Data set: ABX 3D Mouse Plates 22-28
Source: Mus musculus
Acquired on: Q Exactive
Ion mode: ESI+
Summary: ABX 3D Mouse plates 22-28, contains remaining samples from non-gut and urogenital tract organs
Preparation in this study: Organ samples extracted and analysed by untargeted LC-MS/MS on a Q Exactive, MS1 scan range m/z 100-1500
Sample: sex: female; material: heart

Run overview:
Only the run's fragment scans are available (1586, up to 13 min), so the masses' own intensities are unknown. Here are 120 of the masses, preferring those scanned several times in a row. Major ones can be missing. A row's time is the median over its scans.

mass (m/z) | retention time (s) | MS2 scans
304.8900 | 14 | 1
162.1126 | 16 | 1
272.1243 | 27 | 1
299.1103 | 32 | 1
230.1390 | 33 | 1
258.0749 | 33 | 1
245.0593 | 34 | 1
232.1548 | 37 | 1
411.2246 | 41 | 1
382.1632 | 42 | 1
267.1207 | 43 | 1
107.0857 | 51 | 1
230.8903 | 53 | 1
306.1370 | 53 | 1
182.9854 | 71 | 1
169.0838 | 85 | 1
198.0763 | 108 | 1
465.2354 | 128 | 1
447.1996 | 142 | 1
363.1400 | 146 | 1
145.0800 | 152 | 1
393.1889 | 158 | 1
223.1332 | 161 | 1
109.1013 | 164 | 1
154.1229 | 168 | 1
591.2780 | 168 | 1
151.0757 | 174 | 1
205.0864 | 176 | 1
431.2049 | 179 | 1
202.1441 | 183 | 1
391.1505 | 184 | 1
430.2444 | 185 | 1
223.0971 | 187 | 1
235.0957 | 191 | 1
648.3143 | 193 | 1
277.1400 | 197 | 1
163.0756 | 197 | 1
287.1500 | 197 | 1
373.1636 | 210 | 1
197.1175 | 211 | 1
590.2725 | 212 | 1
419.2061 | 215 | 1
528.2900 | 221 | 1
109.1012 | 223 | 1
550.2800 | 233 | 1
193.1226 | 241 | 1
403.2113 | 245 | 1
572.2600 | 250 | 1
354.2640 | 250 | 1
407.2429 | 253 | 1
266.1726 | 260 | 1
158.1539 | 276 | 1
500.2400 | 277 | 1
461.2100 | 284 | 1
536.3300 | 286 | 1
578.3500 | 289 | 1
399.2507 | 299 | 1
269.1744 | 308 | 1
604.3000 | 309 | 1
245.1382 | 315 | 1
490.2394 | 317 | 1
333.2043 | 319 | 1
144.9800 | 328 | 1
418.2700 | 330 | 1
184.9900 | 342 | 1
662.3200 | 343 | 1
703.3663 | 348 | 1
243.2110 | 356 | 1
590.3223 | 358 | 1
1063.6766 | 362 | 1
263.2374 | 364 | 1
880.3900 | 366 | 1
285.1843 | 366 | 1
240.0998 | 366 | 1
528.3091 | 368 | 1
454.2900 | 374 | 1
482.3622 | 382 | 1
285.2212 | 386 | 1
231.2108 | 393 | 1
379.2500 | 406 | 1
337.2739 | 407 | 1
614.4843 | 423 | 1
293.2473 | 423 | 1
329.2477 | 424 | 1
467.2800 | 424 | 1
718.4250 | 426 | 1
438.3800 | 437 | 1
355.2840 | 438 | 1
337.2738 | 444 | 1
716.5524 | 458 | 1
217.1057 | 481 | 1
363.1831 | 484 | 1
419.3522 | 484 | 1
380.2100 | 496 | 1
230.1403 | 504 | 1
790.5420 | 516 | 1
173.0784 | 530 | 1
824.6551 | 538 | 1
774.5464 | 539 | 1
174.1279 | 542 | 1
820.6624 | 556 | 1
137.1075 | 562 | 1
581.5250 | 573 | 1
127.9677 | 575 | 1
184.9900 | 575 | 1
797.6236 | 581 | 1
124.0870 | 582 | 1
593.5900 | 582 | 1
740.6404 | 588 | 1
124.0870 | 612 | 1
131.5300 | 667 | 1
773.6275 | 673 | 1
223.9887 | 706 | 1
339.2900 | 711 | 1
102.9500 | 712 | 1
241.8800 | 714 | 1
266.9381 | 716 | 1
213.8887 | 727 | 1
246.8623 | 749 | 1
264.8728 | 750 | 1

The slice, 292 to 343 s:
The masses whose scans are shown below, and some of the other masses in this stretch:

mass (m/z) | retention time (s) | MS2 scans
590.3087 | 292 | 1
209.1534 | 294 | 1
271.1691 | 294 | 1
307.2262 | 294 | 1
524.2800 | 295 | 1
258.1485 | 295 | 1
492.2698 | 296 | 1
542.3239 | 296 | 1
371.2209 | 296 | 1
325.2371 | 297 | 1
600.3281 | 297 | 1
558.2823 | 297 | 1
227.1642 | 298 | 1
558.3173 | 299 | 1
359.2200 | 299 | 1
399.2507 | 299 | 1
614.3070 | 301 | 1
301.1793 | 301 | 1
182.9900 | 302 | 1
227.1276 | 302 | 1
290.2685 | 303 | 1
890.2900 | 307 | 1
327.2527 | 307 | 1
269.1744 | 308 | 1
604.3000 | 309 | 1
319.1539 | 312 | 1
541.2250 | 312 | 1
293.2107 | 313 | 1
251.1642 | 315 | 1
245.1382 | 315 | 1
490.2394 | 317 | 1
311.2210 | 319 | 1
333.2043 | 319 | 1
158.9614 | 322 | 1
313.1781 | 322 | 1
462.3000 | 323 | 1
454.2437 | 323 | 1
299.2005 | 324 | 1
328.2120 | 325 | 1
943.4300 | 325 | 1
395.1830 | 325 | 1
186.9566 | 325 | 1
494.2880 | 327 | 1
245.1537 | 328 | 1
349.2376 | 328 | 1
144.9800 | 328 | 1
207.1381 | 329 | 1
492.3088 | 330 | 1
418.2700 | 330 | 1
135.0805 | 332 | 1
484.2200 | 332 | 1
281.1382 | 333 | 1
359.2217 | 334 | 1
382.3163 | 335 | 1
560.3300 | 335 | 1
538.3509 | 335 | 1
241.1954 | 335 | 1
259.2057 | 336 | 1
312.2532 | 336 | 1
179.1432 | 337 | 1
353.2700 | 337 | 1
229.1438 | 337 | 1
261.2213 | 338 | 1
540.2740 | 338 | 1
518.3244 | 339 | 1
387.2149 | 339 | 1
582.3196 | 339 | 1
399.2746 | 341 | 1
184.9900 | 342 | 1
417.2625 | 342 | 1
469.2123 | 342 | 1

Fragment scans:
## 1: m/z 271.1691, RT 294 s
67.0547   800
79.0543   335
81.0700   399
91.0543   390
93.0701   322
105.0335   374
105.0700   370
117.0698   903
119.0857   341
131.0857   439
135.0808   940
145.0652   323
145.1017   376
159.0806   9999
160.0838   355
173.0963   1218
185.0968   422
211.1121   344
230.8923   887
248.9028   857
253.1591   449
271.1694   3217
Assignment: The ion is C18H23O2+. (p = 0.99).
Peaks:
  271.1694 = precursor
  253.1591 = C18H21O+ (loss of H2O)
  185.0968 = C13H13O+ (loss of C5H10O)
  173.0963 = C12H13O+ (loss of C6H10O)
  159.0806 = C11H11O+
  135.0808 = C9H11O+
  131.0857 = C10H11+
  117.0698 = C9H9+
  67.0547 = C5H7+

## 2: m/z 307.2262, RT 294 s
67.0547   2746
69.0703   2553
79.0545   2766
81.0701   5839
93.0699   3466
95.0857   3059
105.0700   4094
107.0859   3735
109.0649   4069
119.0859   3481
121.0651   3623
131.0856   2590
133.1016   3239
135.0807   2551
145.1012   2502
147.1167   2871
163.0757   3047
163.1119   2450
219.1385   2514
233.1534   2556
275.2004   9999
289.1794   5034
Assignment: The ion is C19H31O3+. (p = 1.00).
Peaks:
  275.2004 = C18H27O2+ (loss of CH4O)
  233.1534 = C15H21O2+ (loss of C4H10O)
  219.1385 = C14H19O2+ (loss of C5H12O)
  163.1119 = C11H15O+
  163.0757 = C10H11O2+
  147.1167 = C11H15+
  145.1012 = C11H13+
  135.0807 = C9H11O+
  133.1016 = C10H13+
  131.0856 = C10H11+
  121.0651 = C8H9O+
  119.0859 = C9H11+
  109.0649 = C7H9O+
  107.0859 = C8H11+
  105.0700 = C8H9+
  95.0857 = C7H11+
  93.0699 = C7H9+
  81.0701 = C6H9+
  79.0545 = C6H7+
  69.0703 = C5H9+
  67.0547 = C5H7+
Structure candidates for C19H30O3 [M+H]+, most likely first:
  CCC=CCC1C(=O)C=CC1CCCCCCCC(=O)OC 0.10
  none of these 0.90

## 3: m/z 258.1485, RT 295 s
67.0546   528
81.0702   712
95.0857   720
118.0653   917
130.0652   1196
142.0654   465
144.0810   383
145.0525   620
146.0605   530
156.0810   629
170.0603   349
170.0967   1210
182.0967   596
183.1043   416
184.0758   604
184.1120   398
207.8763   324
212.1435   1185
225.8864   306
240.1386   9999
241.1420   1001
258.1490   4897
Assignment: Ion C16H20NO2+, likely [M+H]+ of C16H19NO2; structure open. (p = 0.81).
Peaks:
  258.1490 = precursor
  240.1386 = C16H18NO+ (loss of H2O)
  212.1435 = C15H18N+ (loss of CH2O2)
  184.0758 = C12H10NO+ (loss of C4H10O)
  182.0967 = C13H12N+ (loss of C3H8O2)
  170.0967 = C12H12N+ (loss of C4H8O2)
  156.0810 = C11H10N+
  146.0605 = C9H8NO+
  142.0654 = C10H8N+
  130.0652 = C9H8N+
  118.0653 = C8H8N+
  95.0857 = C7H11+
  81.0702 = C6H9+
  67.0546 = C5H7+

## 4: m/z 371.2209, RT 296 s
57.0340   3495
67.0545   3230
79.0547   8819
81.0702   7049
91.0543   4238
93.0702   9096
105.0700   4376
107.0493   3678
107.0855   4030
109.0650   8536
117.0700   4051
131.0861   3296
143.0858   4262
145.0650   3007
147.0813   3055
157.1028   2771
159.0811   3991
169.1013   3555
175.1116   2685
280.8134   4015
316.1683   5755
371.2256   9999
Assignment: Ion C23H31O4+, likely [M+H]+ of C23H30O4; structure open. (p = 0.80).
Peaks:
  371.2256 = precursor
  316.1683 = C19H24O4+•
  175.1116 = C12H15O+
  169.1013 = C13H13+
  159.0811 = C11H11O+
  147.0813 = C10H11O+
  145.0650 = C10H9O+
  143.0858 = C11H11+
  131.0861 = C10H11+
  117.0700 = C9H9+
  109.0650 = C7H9O+
  107.0855 = C8H11+
  107.0493 = C7H7O+
  105.0700 = C8H9+
  93.0702 = C7H9+
  91.0543 = C7H7+
  81.0702 = C6H9+
  79.0547 = C6H7+
  67.0545 = C5H7+
  57.0340 = C3H5O+

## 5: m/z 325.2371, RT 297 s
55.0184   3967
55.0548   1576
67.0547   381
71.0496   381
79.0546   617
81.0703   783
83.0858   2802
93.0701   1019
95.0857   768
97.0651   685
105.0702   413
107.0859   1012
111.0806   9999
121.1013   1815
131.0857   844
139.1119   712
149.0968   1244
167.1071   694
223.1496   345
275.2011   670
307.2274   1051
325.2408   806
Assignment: Tentatively the lipid FA 18:3;O2 methyl ester (C19H32O4, [M+H]+). (p = 0.51).
Peaks:
  325.2408 = precursor
  307.2274 = C19H31O3+ (loss of H2O)
  275.2011 = C18H27O2+
  167.1071 = C10H15O2+
  149.0968 = C10H13O+
  139.1119 = C9H15O+
  131.0857 = C10H11+
  121.1013 = C9H13+
  111.0806 = C7H11O+
  107.0859 = C8H11+
  105.0702 = C8H9+
  97.0651 = C6H9O+
  95.0857 = C7H11+
  93.0701 = C7H9+
  83.0858 = C6H11+
  81.0703 = C6H9+
  79.0546 = C6H7+
  55.0548 = C4H7+
  55.0184 = C3H3O+

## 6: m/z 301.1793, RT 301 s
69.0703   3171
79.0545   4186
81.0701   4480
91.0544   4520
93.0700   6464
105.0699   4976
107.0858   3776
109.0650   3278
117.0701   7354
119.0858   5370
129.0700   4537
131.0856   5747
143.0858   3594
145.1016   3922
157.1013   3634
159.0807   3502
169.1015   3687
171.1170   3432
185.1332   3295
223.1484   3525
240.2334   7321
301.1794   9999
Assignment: The ion is C19H25O3+. (p = 0.99).
Peaks:
  301.1794 = precursor
  223.1484 = C17H19+ (loss of C2H6O3)
  185.1332 = C14H17+
  171.1170 = C13H15+
  169.1015 = C13H13+
  159.0807 = C11H11O+
  157.1013 = C12H13+
  145.1016 = C11H13+
  143.0858 = C11H11+
  131.0856 = C10H11+
  129.0700 = C10H9+
  119.0858 = C9H11+
  117.0701 = C9H9+
  109.0650 = C7H9O+
  107.0858 = C8H11+
  105.0699 = C8H9+
  93.0700 = C7H9+
  91.0544 = C7H7+
  81.0701 = C6H9+
  79.0545 = C6H7+
  69.0703 = C5H9+

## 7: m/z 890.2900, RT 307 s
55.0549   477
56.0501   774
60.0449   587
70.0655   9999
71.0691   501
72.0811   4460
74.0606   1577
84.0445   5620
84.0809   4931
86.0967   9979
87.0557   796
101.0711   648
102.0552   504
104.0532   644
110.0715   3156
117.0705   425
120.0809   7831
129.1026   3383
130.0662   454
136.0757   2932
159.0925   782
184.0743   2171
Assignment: Low-mass fragments fit 159.0925 C10H11N2+, 136.0757 C8H10NO+, 129.1026 C6H13N2O+, 120.0809 C8H10N+, 110.0715 C5H8N3+, 102.0552 C4H8NO2+, 101.0711 C4H9N2O+, 87.0557 C3H7N2O+, 86.0967 C5H12N+, 84.0809 C5H10N+, 84.0445 C4H6NO+, 74.0606 C3H8NO+, 72.0811 C4H10N+, 70.0655 C4H8N+, 60.0449 C2H6NO+, 56.0501 C3H6N+.

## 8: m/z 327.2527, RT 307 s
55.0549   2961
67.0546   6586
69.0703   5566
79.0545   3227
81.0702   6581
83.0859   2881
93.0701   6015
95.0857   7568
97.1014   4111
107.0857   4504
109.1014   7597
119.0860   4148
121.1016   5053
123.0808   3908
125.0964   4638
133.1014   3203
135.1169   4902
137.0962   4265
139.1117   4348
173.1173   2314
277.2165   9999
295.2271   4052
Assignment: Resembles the [M+H-H2O]+ spectrum of FA 18:1;O methyl ester (m/z 295.2632); the precursor differs by +O2. Ion formula C19H35O4+. Suggests two more oxygens. The link is tentative.
Peaks:
  295.2271 = C18H31O3+ (loss of CH4O)
  277.2165 = C18H29O2+
  139.1117 = C9H15O+
  137.0962 = C9H13O+
  135.1169 = C10H15+
  133.1014 = C10H13+
  125.0964 = C8H13O+
  121.1016 = C9H13+
  119.0860 = C9H11+
  109.1014 = C8H13+
  107.0857 = C8H11+
  97.1014 = C7H13+
  95.0857 = C7H11+
  93.0701 = C7H9+
  83.0859 = C6H11+
  81.0702 = C6H9+
  79.0545 = C6H7+
  69.0703 = C5H9+
  67.0546 = C5H7+
  55.0549 = C4H7+

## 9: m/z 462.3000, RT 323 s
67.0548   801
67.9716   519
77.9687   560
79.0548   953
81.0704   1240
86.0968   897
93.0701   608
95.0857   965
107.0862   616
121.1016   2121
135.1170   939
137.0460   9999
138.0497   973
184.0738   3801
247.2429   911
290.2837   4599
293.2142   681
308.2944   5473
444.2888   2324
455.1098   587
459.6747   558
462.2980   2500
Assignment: The ion is C23H45NO6P+. (p = 0.95). Class: Glycerophospholipids.
Peaks:
  462.2980 = precursor
  444.2888 = C23H43NO5P+ (loss of H2O)
  308.2944 = C20H38NO+
  290.2837 = C20H36N+
  247.2429 = C18H31+
  184.0738 = C5H15NO4P+
  135.1170 = C10H15+
  121.1016 = C9H13+
  107.0862 = C8H11+
  95.0857 = C7H11+
  93.0701 = C7H9+
  86.0968 = C5H12N+
  81.0704 = C6H9+
  79.0548 = C6H7+
  67.0548 = C5H7+

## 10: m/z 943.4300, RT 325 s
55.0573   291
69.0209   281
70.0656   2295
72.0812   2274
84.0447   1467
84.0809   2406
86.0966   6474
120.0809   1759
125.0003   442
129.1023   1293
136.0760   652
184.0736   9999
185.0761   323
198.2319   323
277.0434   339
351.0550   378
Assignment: Low-mass fragments fit 136.0760 C8H10NO+, 129.1023 C6H13N2O+, 120.0809 C8H10N+, 86.0966 C5H12N+, 84.0809 C5H10N+, 84.0447 C4H6NO+, 72.0812 C4H10N+, 70.0656 C4H8N+.

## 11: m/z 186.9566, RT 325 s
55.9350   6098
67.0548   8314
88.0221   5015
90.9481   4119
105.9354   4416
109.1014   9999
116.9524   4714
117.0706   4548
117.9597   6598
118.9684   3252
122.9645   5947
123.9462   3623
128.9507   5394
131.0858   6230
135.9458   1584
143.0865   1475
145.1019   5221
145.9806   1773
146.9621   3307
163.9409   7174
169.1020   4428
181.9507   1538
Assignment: Not annotated.

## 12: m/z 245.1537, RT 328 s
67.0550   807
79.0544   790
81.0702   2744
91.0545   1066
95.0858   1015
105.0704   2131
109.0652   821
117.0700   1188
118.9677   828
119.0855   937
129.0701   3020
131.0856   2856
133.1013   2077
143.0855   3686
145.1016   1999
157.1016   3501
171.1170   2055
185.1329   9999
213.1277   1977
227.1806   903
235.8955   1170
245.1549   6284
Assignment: The ion is C16H21O2+. (p = 1.00).
Peaks:
  245.1549 = precursor
  213.1277 = C15H17O+ (loss of CH4O)
  185.1329 = C14H17+ (loss of C2H4O2)
  171.1170 = C13H15+ (loss of C3H6O2)
  157.1016 = C12H13+ (loss of C4H8O2)
  145.1016 = C11H13+
  143.0855 = C11H11+
  133.1013 = C10H13+
  131.0856 = C10H11+
  129.0701 = C10H9+
  119.0855 = C9H11+
  117.0700 = C9H9+
  109.0652 = C7H9O+
  105.0704 = C8H9+
  95.0858 = C7H11+
  91.0545 = C7H7+
  81.0702 = C6H9+
  79.0544 = C6H7+
  67.0550 = C5H7+

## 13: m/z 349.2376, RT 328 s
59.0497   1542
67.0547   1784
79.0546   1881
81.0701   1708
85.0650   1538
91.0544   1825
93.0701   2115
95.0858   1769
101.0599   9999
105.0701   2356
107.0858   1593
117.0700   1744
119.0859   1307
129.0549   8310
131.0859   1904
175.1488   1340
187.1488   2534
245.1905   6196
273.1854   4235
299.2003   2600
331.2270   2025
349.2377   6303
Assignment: The ion is C21H33O4+. (p = 1.00).
Peaks:
  349.2377 = precursor
  331.2270 = C21H31O3+ (loss of H2O)
  299.2003 = C20H27O2+
  273.1854 = C18H25O2+ (loss of C3H8O2)
  245.1905 = C17H25O+
  187.1488 = C14H19+
  175.1488 = C13H19+
  131.0859 = C10H11+
  129.0549 = C6H9O3+
  119.0859 = C9H11+
  117.0700 = C9H9+
  107.0858 = C8H11+
  105.0701 = C8H9+
  101.0599 = C5H9O2+
  95.0858 = C7H11+
  93.0701 = C7H9+
  91.0544 = C7H7+
  85.0650 = C5H9O+
  81.0701 = C6H9+
  79.0546 = C6H7+
  67.0547 = C5H7+
  59.0497 = C3H7O+
Structure candidates for C21H34O5 [M+H-H2O]+, most likely first:
  CCCCCC(=O)C=CC1C(O)CC2OC(CCCCC(=O)OC)CC21 0.19
  CCCCCC(O)C=CC1C(O)CC(O)C1CC#CCCCC(=O)OC 0.04
  CCCCCC=CCC1C(O)CC(O)C1C=CC(=O)CCCC(=O)OC (in silico) 0.03
  none of these 0.74

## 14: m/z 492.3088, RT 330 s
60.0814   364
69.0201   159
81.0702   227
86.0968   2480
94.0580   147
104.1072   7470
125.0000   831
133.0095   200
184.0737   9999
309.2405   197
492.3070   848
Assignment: Lipid: LPC 16:2 (C24H46NO7P, [M+H]+).
Peaks:
  492.3070 = precursor
  184.0737 = C5H15NO4P+
  125.0000 = C2H6O4P+
  104.1072 = C5H14NO+
  86.0968 = C5H12N+

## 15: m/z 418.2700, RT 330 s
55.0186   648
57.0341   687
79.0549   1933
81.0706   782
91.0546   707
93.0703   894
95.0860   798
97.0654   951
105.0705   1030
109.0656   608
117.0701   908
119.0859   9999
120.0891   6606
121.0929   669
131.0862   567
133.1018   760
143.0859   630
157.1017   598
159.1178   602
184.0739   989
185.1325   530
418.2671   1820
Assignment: Formula candidates: C23H36N3O4+, score 0.55. The first would be C23H35N3O4 as [M+H]+. Under C23H36N3O4+: assigned product ions: 185.1325 C14H17+, 159.1178 C12H15+, 157.1017 C12H13+, 143.0859 C11H11+, 133.1018 C10H13+, 131.0862 C10H11+, 119.0859 C9H11+, 117.0701 C9H9+, 109.0656 C7H9O+, 105.0705 C8H9+, 97.0654 C6H9O+, 95.0860 C7H11+, 93.0703 C7H9+, 91.0546 C7H7+, 81.0706 C6H9+, 79.0549 C6H7+, 57.0341 C3H5O+, 55.0186 C3H3O+.

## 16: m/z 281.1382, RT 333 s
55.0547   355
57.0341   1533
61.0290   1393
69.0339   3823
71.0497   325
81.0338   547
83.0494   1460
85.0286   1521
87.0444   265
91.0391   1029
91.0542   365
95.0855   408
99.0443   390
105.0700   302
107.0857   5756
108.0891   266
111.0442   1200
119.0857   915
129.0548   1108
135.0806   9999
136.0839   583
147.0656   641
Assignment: The ion is C15H21O5+. (p = 1.00).
Peaks:
  147.0656 = C6H11O4+
  135.0806 = C9H11O+
  129.0548 = C6H9O3+
  119.0857 = C9H11+
  111.0442 = C6H7O2+
  107.0857 = C8H11+
  95.0855 = C7H11+
  91.0391 = C3H7O3+
  85.0286 = C4H5O2+
  83.0494 = C5H7O+
  81.0338 = C5H5O+
  69.0339 = C4H5O+
  61.0290 = C2H5O2+
  57.0341 = C3H5O+
Structure candidates for C15H22O6 [M+H-H2O]+, most likely first:
  Cc1ccc(C2OC(CO)C(O)C(C(O)CO)O2)cc1C 0.27
  Cc1ccc(C2OCC(O)C(C(O)C(O)CO)O2)cc1C 0.09
  Cc1ccc(C2OCC(O)C(C(O)C(O)CO)O2)c(C)c1 0.07
  none of these 0.57

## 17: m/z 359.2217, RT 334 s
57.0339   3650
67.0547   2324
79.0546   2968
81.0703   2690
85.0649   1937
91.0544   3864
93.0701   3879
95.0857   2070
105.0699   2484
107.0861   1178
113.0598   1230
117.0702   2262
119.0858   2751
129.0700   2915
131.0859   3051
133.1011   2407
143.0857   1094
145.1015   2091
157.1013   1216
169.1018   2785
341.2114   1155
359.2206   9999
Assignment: Ion C22H31O4+, likely [M+H]+ of C22H30O4; structure open. (p = 0.87).
Peaks:
  359.2206 = precursor
  341.2114 = C22H29O3+ (loss of H2O)
  169.1018 = C13H13+
  157.1013 = C12H13+
  145.1015 = C11H13+
  143.0857 = C11H11+
  133.1011 = C10H13+
  131.0859 = C10H11+
  129.0700 = C10H9+
  119.0858 = C9H11+
  117.0702 = C9H9+
  113.0598 = C6H9O2+
  107.0861 = C8H11+
  105.0699 = C8H9+
  95.0857 = C7H11+
  93.0701 = C7H9+
  91.0544 = C7H7+
  85.0649 = C5H9O+
  81.0703 = C6H9+
  79.0546 = C6H7+
  67.0547 = C5H7+
  57.0339 = C3H5O+
Structure candidates for C22H30O4 [M+H]+, most likely first:
  Canrenoic acid, CC12CCC(=O)C=C1C=CC1C2CCC2(C)C1CCC2(O)CCC(=O)O 0.18
  none of these 0.82

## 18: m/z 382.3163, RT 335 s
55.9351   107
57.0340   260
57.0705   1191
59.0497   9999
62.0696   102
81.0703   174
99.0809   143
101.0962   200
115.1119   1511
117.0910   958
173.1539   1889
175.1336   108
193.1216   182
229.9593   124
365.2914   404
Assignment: Ion C19H44NO6+, likely [M+NH4]+ of C19H40O6; structure open. (p = 0.98). Class: Organooxygen compounds.
Peaks:
  365.2914 = C19H41O6+ (loss of NH3)
  173.1539 = C10H21O2+
  117.0910 = C6H13O2+
  115.1119 = C7H15O+
  59.0497 = C3H7O+
  57.0705 = C4H9+
Structure candidates for C19H40O6 [M+NH4]+, most likely first:
  5,8,11,14-tetramethyl-4,7,10,13,16-pentaoxaicosan-2-ol, CCCCOCC(C)OCC(C)OCC(C)OCC(C)OCC(C)O 0.21
  CCCCOC(C)COC(C)COC(C)COC(C)COC(C)CO 0.10
  CC(C)COC(C)COC(C)COC(C)COC(C)COC(C)CO 0.06
  none of these 0.63

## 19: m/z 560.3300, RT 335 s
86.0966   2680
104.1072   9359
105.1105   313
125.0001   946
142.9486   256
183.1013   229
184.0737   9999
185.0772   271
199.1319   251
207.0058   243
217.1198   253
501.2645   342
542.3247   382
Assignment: The ion is C26H52NNaO8P+. Another ion of the same compound would help confirm this. (p = 0.95).
Peaks:
  104.1072 = C5H14NO+
  86.0966 = C5H12N+

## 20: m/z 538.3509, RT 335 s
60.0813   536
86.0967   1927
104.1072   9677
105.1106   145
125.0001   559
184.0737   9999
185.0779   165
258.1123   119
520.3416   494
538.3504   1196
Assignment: Lipid LPC 18:1;O (C26H52NO8P, [M+H]+); chains and positions are not fixed. (p = 0.91).
Peaks:
  538.3504 = precursor
  520.3416 = C26H51NO7P+ (loss of H2O)
  184.0737 = C5H15NO4P+
  125.0001 = C2H6O4P+
  104.1072 = C5H14NO+
  86.0967 = C5H12N+
  60.0813 = C3H10N+

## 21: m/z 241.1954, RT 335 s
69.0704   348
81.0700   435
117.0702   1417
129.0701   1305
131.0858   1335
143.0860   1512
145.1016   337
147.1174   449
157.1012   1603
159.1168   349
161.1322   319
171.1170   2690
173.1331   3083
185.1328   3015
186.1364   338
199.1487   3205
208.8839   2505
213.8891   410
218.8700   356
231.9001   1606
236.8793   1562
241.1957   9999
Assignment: The ion is C18H25+. (p = 0.99).
Peaks:
  241.1957 = precursor
  199.1487 = C15H19+ (loss of C3H6)
  185.1328 = C14H17+ (loss of C4H8)
  173.1331 = C13H17+ (loss of C5H8)
  171.1170 = C13H15+ (loss of C5H10)
  161.1322 = C12H17+ (loss of C6H8)
  159.1168 = C12H15+ (loss of C6H10)
  157.1012 = C12H13+ (loss of C6H12)
  147.1174 = C11H15+ (loss of C7H10)
  145.1016 = C11H13+ (loss of C7H12)
  143.0860 = C11H11+ (loss of C7H14)
  131.0858 = C10H11+
  129.0701 = C10H9+
  117.0702 = C9H9+
  81.0700 = C6H9+
  69.0704 = C5H9+

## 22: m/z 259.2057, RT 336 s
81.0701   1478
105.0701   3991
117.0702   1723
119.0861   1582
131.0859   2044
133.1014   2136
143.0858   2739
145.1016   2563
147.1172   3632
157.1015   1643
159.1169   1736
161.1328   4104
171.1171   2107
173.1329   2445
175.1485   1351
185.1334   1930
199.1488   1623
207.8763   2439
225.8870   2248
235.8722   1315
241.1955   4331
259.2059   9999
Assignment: The ion is C18H27O+. (p = 1.00). Class: Fatty Acyls.
Peaks:
  259.2059 = precursor
  241.1955 = C18H25+ (loss of H2O)
  199.1488 = C15H19+ (loss of C3H8O)
  185.1334 = C14H17+ (loss of C4H10O)
  175.1485 = C13H19+ (loss of C5H8O)
  173.1329 = C13H17+ (loss of C5H10O)
  171.1171 = C13H15+ (loss of C5H12O)
  161.1328 = C12H17+ (loss of C6H10O)
  159.1169 = C12H15+
  157.1015 = C12H13+
  147.1172 = C11H15+
  145.1016 = C11H13+
  143.0858 = C11H11+
  133.1014 = C10H13+
  131.0859 = C10H11+
  119.0861 = C9H11+
  117.0702 = C9H9+
  105.0701 = C8H9+
  81.0701 = C6H9+

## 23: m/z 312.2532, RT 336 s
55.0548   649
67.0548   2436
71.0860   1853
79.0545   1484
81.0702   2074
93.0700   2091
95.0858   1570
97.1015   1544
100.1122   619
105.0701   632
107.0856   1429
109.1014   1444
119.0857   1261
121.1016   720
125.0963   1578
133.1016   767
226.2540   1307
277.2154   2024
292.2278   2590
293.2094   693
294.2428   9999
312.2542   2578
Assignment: The ion is C18H34NO3+. (p = 0.97).
Peaks:
  312.2542 = precursor
  294.2428 = C18H32NO2+ (loss of H2O)
  277.2154 = C18H29O2+ (loss of H2O + NH3)
  226.2540 = C15H32N+ (loss of C3H2O3)
  133.1016 = C10H13+
  125.0963 = C8H13O+
  121.1016 = C9H13+
  119.0857 = C9H11+
  109.1014 = C8H13+
  107.0856 = C8H11+
  105.0701 = C8H9+
  100.1122 = C6H14N+
  97.1015 = C7H13+
  95.0858 = C7H11+
  93.0700 = C7H9+
  81.0702 = C6H9+
  79.0545 = C6H7+
  71.0860 = C5H11+
  67.0548 = C5H7+
  55.0548 = C4H7+

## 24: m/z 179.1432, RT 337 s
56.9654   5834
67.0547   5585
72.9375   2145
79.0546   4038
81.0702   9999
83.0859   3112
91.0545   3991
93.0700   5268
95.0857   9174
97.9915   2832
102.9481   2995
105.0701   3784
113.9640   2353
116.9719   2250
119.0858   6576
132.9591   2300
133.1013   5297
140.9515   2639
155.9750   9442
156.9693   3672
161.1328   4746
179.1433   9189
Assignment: The ion is C12H19O+. (p = 0.99).
Peaks:
  179.1433 = precursor
  161.1328 = C12H17+ (loss of H2O)
  133.1013 = C10H13+ (loss of C2H6O)
  119.0858 = C9H11+ (loss of C3H8O)
  105.0701 = C8H9+ (loss of C4H10O)
  95.0857 = C7H11+ (loss of C5H8O)
  93.0700 = C7H9+ (loss of C5H10O)
  91.0545 = C7H7+ (loss of C5H12O)
  83.0859 = C6H11+ (loss of C6H8O)
  81.0702 = C6H9+ (loss of C6H10O)
  79.0546 = C6H7+
  67.0547 = C5H7+

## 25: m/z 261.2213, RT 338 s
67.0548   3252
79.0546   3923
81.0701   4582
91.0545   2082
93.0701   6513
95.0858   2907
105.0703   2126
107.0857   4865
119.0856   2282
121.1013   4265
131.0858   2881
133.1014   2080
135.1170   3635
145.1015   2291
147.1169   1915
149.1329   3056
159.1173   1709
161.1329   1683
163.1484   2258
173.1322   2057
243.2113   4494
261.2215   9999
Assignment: The ion is C18H29O+. (p = 1.00). Class: Fatty Acyls. May be an in-source fragment.
Peaks:
  261.2215 = precursor
  243.2113 = C18H27+ (loss of H2O)
  173.1322 = C13H17+ (loss of C5H12O)
  163.1484 = C12H19+ (loss of C6H10O)
  161.1329 = C12H17+
  159.1173 = C12H15+
  149.1329 = C11H17+
  147.1169 = C11H15+
  145.1015 = C11H13+
  135.1170 = C10H15+
  133.1014 = C10H13+
  131.0858 = C10H11+
  121.1013 = C9H13+
  119.0856 = C9H11+
  107.0857 = C8H11+
  105.0703 = C8H9+
  95.0858 = C7H11+
  93.0701 = C7H9+
  91.0545 = C7H7+
  81.0701 = C6H9+
  79.0546 = C6H7+
  67.0548 = C5H7+

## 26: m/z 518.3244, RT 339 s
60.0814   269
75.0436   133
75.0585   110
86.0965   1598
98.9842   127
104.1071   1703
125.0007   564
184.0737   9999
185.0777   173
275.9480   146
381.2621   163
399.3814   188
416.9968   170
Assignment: LPC 18:3, C26H48NO7P, [M+H]+; lysophosphatidylcholine by its class-specific fragments. The chain is known only by its carbons and double bonds.
Peaks:
  184.0737 = C5H15NO4P+
  125.0007 = C2H6O4P+
  104.1071 = C5H14NO+
  86.0965 = C5H12N+

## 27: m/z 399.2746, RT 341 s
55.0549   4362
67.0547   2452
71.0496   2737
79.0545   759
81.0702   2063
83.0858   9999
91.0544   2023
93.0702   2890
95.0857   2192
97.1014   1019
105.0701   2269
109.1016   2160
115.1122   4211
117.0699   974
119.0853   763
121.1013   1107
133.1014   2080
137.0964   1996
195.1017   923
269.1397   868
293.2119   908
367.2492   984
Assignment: Tentative composition C22H39O6+. (p = 0.82).
Peaks:
  367.2492 = C21H35O5+ (loss of CH4O)
  293.2119 = C18H29O3+
  269.1397 = C14H21O5+
  195.1017 = C11H15O3+
  137.0964 = C9H13O+
  133.1014 = C10H13+
  121.1013 = C9H13+
  119.0853 = C9H11+
  117.0699 = C9H9+
  115.1122 = C7H15O+
  109.1016 = C8H13+
  105.0701 = C8H9+
  97.1014 = C7H13+
  95.0857 = C7H11+
  93.0702 = C7H9+
  91.0544 = C7H7+
  83.0858 = C6H11+
  81.0702 = C6H9+
  79.0545 = C6H7+
  71.0496 = C4H7O+
  67.0547 = C5H7+
  55.0549 = C4H7+

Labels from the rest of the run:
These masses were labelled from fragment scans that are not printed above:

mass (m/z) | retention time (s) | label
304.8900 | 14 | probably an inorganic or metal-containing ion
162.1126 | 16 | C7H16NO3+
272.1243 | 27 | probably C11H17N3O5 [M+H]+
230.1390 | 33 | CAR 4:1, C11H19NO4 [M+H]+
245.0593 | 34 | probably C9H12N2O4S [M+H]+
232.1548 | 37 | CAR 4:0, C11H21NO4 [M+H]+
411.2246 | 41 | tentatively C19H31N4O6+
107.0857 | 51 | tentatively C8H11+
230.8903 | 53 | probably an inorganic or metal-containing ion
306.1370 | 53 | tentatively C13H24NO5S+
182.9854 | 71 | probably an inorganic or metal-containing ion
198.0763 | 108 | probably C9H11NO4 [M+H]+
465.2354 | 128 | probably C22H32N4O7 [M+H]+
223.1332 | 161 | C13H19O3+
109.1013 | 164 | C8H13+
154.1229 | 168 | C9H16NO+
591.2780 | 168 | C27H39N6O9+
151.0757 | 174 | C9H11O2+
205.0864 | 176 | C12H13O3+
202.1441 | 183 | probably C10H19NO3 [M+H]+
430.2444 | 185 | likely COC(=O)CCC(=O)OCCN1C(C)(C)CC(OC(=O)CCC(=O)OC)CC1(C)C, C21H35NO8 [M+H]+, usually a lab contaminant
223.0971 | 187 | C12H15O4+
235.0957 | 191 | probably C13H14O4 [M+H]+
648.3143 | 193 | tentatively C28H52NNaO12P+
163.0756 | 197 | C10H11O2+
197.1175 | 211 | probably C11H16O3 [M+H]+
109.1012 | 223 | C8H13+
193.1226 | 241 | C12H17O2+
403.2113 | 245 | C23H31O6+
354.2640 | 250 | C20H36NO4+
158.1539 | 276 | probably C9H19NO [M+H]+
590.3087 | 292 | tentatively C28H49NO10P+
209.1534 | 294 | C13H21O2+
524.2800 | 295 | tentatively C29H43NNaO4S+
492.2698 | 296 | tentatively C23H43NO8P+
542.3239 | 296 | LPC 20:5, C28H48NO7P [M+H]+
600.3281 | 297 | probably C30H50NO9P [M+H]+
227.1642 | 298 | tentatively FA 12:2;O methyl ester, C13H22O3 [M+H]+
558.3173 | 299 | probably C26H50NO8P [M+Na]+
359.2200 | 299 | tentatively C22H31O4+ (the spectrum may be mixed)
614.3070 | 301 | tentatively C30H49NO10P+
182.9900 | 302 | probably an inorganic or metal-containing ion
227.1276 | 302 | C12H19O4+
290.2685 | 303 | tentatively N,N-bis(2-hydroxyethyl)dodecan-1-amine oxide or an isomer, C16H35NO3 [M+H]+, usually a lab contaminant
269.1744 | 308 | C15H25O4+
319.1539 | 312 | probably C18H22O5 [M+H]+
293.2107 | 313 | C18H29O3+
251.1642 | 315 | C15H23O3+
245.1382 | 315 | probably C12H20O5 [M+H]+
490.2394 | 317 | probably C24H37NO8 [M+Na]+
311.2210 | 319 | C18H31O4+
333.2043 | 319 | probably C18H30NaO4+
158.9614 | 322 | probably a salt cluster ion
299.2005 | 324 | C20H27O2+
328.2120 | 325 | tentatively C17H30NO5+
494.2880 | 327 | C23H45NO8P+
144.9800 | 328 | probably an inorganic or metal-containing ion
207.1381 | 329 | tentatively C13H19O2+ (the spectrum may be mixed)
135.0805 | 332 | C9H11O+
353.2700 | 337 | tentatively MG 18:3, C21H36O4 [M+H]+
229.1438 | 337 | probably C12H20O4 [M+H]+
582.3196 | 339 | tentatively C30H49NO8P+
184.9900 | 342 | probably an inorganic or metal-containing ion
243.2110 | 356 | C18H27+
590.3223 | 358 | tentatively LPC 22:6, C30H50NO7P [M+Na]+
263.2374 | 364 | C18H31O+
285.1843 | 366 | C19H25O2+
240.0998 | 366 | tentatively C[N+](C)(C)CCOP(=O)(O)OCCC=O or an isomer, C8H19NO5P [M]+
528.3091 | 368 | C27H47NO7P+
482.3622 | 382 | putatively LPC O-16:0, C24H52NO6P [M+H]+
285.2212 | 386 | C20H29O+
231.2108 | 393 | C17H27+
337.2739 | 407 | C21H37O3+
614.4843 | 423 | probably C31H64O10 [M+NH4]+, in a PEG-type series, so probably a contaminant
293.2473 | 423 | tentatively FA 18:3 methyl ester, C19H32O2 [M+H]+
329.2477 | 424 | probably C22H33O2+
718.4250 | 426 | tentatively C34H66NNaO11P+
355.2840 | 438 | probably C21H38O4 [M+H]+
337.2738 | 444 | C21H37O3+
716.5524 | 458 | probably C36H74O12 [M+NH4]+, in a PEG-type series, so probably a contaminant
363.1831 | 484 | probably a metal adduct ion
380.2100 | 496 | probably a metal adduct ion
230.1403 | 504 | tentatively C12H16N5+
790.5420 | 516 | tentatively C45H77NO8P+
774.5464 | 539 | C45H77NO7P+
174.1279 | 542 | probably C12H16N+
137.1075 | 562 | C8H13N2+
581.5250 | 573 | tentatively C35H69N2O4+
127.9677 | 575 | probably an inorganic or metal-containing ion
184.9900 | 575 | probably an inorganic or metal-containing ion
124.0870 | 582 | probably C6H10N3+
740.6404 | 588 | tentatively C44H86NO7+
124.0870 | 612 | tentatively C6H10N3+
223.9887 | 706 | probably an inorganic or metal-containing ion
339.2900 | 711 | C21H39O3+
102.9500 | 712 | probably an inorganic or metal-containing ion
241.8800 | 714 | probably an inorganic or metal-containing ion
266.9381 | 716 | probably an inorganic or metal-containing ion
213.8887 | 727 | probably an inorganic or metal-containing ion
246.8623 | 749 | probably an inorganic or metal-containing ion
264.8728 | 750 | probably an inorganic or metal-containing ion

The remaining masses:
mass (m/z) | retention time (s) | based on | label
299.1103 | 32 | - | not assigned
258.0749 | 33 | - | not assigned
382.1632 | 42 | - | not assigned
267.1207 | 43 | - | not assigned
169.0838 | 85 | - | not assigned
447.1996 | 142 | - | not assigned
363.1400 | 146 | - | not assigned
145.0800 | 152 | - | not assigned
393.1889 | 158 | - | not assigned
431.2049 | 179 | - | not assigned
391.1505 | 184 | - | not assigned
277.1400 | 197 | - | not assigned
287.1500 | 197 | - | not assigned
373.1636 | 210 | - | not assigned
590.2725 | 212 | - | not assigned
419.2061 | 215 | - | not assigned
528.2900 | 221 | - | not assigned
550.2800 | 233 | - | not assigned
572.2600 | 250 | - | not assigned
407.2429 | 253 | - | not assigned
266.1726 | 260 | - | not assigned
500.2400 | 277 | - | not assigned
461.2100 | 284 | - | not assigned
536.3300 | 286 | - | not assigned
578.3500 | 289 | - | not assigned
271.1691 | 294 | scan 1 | C18H23O2+
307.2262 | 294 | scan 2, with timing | probably [M+H-H2O]+ of the molecule that gives 325.2371 (tentatively FA 18:3;O2 methyl ester)
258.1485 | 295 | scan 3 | probably C16H19NO2 [M+H]+
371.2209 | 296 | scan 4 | probably C23H30O4 [M+H]+
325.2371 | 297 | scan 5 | tentatively FA 18:3;O2 methyl ester, C19H32O4 [M+H]+
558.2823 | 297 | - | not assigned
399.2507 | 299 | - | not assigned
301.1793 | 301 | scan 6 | C19H25O3+
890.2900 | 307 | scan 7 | not assigned
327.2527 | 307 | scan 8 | C19H35O4+
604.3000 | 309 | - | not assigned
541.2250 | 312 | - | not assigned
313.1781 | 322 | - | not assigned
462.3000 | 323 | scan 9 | C23H45NO6P+
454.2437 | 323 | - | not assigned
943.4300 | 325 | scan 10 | not assigned
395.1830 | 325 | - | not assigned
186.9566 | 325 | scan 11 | not assigned
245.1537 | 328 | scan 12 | C16H21O2+
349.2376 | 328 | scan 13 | C21H33O4+
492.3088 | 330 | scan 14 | LPC 16:2, C24H46NO7P [M+H]+
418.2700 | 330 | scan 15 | not assigned
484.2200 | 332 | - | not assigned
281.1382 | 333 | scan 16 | C15H21O5+
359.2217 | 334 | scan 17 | probably C22H30O4 [M+H]+
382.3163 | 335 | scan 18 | probably C19H40O6 [M+NH4]+
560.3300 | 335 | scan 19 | probably C26H52NNaO8P+
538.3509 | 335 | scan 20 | LPC 18:1;O, C26H52NO8P [M+H]+
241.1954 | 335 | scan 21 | C18H25+
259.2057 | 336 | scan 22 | C18H27O+
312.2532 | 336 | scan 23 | C18H34NO3+
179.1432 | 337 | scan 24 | C12H19O+
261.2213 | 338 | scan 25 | C18H29O+
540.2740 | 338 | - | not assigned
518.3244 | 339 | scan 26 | LPC 18:3, C26H48NO7P [M+H]+
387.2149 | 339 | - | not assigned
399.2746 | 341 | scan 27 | tentatively C22H39O6+
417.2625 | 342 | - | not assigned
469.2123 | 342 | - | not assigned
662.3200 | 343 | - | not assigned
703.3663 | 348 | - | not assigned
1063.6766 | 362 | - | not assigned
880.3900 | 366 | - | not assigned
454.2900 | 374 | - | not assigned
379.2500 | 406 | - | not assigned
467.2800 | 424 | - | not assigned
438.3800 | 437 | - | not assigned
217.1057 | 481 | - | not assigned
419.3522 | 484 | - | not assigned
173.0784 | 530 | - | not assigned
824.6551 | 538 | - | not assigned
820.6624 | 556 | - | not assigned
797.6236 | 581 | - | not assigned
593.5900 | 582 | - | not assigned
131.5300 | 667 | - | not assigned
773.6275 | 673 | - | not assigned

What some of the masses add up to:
- At 297 s, 2 masses probably come from one molecule, tentatively FA 18:3;O2 methyl ester (C19H32O4): 325.2371 [M+H]+ and 307.2262 [M+H-H2O]+.